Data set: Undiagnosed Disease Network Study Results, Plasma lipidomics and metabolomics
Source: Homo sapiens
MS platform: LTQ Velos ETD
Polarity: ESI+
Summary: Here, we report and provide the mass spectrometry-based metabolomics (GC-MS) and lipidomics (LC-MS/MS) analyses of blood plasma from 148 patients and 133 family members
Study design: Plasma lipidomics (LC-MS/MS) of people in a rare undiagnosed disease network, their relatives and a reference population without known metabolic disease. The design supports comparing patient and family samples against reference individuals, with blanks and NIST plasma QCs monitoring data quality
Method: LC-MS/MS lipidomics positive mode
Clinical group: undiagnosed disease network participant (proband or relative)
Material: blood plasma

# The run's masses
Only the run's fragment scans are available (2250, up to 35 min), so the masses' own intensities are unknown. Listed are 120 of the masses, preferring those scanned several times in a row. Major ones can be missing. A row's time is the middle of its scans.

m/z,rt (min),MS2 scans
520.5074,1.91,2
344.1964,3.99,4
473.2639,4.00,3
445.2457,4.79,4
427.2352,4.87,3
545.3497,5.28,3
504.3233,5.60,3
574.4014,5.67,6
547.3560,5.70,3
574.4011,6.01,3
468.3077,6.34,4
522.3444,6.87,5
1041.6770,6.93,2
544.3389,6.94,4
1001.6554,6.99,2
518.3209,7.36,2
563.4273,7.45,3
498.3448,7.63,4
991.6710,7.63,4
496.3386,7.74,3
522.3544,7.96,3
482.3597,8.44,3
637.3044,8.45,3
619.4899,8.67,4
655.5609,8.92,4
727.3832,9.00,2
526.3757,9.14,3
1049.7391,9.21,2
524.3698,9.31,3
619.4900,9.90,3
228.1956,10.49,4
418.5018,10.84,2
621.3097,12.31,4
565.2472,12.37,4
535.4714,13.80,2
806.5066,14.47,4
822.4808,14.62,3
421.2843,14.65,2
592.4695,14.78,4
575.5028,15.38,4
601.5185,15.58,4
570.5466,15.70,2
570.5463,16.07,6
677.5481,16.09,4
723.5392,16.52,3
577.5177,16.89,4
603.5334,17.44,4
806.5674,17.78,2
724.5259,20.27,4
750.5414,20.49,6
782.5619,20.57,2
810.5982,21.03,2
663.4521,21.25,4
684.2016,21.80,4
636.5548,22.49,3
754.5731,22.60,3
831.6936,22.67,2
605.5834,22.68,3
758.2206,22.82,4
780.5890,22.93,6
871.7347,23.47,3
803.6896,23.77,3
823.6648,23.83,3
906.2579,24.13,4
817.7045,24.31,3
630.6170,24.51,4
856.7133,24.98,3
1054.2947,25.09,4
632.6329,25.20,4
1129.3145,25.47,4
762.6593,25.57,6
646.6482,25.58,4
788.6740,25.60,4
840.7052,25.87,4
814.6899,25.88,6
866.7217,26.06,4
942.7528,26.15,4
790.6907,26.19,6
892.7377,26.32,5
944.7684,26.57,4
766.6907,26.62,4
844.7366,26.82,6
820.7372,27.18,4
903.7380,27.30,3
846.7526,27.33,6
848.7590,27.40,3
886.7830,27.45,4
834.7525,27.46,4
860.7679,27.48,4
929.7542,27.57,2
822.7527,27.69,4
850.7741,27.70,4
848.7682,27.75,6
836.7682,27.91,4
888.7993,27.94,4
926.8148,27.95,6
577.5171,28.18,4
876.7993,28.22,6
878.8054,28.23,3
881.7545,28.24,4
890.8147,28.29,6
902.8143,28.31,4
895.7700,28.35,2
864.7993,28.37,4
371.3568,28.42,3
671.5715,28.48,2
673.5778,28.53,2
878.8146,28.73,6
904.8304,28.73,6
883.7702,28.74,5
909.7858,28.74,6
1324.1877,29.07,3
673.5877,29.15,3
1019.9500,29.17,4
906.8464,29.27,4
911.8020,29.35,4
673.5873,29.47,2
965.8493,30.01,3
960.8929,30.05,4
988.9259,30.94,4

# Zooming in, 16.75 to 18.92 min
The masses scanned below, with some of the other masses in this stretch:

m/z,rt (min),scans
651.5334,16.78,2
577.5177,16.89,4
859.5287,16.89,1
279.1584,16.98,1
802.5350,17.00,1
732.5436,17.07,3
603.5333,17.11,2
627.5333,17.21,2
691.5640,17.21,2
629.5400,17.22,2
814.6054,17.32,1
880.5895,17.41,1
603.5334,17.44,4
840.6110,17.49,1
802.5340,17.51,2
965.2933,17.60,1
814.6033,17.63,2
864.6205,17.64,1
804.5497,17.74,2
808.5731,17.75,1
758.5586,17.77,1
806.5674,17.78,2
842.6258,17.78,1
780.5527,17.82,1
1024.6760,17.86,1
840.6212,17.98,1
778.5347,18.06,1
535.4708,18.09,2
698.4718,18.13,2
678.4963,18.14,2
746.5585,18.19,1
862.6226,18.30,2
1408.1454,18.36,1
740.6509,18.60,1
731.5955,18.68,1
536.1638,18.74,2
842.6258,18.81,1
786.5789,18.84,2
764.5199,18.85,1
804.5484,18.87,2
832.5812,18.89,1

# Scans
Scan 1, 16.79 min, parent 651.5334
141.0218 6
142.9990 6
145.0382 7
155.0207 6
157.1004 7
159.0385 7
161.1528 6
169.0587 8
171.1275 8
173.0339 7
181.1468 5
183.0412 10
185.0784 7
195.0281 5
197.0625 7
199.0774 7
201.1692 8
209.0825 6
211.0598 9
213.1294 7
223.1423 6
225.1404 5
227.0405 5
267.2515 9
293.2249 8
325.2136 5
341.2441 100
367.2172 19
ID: The ion is C43H71O4+. This scan alone may not settle the call.

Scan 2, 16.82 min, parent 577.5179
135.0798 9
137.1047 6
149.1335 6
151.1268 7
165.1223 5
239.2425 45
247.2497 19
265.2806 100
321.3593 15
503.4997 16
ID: Tentative composition C37H69O4+. This scan alone may not settle the call.

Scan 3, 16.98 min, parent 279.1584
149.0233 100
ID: Likely formula C16H22O4 ([M+H]+, ion C16H23O4+).
Possible structures for C16H22O4 [M+H]+ (probability):
- 0.27 Dibutyl phthalate, CCCCOC(=O)c1ccccc1C(=O)OCCCC
- 0.07 Diisobutyl phthalate, CC(C)COC(=O)c1ccccc1C(=O)OCC(C)C
- 0.07 Octyl hydrogen phthalate, CCCCCCCCOC(=O)c1ccccc1C(=O)O
- 0.59 something else
Peaks:
- 149.0233 = C8H5O3+

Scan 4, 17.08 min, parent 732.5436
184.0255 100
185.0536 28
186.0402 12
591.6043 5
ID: Tentative composition C40H77NO8P+. What was isolated is the M+2 isotope of that ion.

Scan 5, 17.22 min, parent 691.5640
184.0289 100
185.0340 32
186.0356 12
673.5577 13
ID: Reads as inorganic or metal-containing ion. This scan alone may not settle the call.

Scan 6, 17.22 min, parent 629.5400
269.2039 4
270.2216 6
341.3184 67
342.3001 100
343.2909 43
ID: Tentative composition C41H71O4+. What was isolated is the M+2 isotope of that ion.

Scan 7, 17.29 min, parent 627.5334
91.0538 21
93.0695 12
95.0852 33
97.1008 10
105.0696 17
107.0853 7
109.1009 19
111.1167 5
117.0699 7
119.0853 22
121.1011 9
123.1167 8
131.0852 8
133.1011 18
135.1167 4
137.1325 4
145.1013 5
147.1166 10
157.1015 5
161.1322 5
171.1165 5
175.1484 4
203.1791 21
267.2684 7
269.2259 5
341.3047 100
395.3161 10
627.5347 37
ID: Tentative composition C41H71O4+.
Peaks:
- 91.0538 = C7H7+
- 93.0695 = C7H9+
- 95.0852 = C7H11+
- 97.1008 = C7H13+
- 105.0696 = C8H9+
- 107.0853 = C8H11+
- 109.1009 = C8H13+
- 111.1167 = C8H15+
- 117.0699 = C9H9+
- 119.0853 = C9H11+
- 121.1011 = C9H13+
- 123.1167 = C9H15+
- 131.0852 = C10H11+
- 133.1011 = C10H13+
- 135.1167 = C10H15+
- 137.1325 = C10H17+
- 145.1013 = C11H13+
- 147.1166 = C11H15+
- 157.1015 = C12H13+
- 161.1322 = C12H17+
- 171.1165 = C13H15+
- 175.1484 = C13H19+
- 203.1791 = C15H23+
- 267.2684 = C18H35O+
- 269.2259 = C20H29+
- 341.3047 = C21H41O3+
- 395.3161 = C24H43O4+
- 627.5347 = precursor

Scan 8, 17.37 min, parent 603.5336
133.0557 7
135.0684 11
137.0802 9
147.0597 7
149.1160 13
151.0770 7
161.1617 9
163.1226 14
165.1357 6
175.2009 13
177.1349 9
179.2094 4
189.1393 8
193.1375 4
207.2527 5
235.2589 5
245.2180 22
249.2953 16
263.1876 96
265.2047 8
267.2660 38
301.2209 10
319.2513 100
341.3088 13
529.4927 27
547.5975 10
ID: Tentative composition C39H71O4+. This scan alone may not settle the call.

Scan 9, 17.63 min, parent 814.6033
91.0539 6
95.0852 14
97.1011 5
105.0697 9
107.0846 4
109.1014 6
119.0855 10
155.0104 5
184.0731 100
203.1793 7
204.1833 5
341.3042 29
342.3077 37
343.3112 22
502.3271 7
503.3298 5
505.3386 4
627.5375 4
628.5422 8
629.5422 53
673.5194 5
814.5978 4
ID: Fragments with one fitting formula: 119.0855 C9H11+, 109.1014 C8H13+, 105.0697 C8H9+, 95.0852 C7H11+, 91.0539 C7H7+.

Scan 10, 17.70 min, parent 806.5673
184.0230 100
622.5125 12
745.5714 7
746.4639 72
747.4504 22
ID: Likely formula C46H80NO8P ([M+H]+, ion C46H81NO8P+).
Peaks:
- 184.0230 = C7H6NO5+

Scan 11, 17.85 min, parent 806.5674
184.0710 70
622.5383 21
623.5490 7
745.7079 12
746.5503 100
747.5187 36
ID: Likely formula C46H80NO8P ([M+H]+, ion C46H81NO8P+).
Peaks:
- 622.5383 = C38H72NO5+
- 746.5503 = C44H77NO6P+ (loss of C2H4O2)
- 747.5187 = C43H74NO7P+•

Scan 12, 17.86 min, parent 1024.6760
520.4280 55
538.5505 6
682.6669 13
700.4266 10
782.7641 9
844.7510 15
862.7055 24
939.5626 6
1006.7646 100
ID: Tentative composition C52H98NO18+. This scan alone may not settle the call. Some main peaks are unassigned, so the spectrum may be mixed.

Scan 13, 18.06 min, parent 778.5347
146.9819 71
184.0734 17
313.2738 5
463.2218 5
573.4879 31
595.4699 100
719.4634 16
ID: Tentative composition C42H78NNaO8P+.
Peaks:
- 146.9819 = C2H5NaO4P+
- 313.2738 = C19H37O3+
- 463.2218 = C23H37NaO6P+
- 573.4879 = C37H65O4+
- 719.4634 = C39H69NaO8P+ (loss of C3H9N)

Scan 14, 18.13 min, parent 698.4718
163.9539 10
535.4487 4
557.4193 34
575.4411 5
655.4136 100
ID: The ion is C36H70NNaO8P+. This scan alone may not settle the call.

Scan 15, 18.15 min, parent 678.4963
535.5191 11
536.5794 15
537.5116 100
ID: Reads as inorganic or metal-containing ion. This scan alone may not settle the call.

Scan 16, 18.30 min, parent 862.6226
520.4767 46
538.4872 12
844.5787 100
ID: The ion is C46H88NO13+. This scan alone may not settle the call. Some main peaks are unassigned, so the spectrum may be mixed.

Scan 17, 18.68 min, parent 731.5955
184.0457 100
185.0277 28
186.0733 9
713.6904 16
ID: Tentative composition C41H82N2O6P+. What was isolated is the M+2 isotope of that ion.

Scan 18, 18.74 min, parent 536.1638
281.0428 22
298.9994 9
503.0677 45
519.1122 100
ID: Reads as siloxane background ion. This scan alone may not settle the call.

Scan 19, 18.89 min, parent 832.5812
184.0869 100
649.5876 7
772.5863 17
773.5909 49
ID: Tentative composition C48H83NO8P+. This scan alone may not settle the call.

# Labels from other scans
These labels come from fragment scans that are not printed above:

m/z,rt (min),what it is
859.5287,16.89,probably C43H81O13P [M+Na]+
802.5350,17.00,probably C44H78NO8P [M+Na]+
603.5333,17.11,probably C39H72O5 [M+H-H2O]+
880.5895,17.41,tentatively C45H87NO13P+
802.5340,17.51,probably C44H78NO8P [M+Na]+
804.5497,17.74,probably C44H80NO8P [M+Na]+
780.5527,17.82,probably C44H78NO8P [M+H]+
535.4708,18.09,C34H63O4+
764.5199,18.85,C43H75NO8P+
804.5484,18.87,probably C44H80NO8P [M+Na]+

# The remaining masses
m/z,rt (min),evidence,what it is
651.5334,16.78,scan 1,probably C43H71O4+
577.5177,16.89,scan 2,tentatively C37H69O4+
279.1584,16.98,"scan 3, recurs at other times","probably C16H22O4 [M+H]+ (perhaps background, or a peak's tail)"
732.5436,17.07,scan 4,perhaps an isotope peak of C40H77NO8P+
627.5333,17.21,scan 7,tentatively C41H71O4+
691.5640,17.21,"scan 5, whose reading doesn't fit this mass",unknown
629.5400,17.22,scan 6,perhaps an isotope peak of C41H71O4+
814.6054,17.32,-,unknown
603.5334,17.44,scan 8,tentatively C39H71O4+
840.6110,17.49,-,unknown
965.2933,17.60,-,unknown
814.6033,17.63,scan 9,unknown
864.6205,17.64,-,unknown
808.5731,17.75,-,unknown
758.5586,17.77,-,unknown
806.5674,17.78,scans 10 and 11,probably C46H80NO8P [M+H]+
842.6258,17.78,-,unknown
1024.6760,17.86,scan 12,tentatively C52H98NO18+ (the spectrum may be mixed)
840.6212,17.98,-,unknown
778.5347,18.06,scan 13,tentatively C42H78NNaO8P+
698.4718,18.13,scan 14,probably C36H70NNaO8P+
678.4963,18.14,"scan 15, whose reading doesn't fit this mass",unknown
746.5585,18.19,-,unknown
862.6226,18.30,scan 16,probably C46H88NO13+ (the spectrum may be mixed)
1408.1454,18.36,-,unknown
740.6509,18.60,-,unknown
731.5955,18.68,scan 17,perhaps an isotope peak of C41H82N2O6P+
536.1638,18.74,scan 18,probably a siloxane background ion
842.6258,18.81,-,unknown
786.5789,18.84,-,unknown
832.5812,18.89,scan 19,tentatively C48H83NO8P+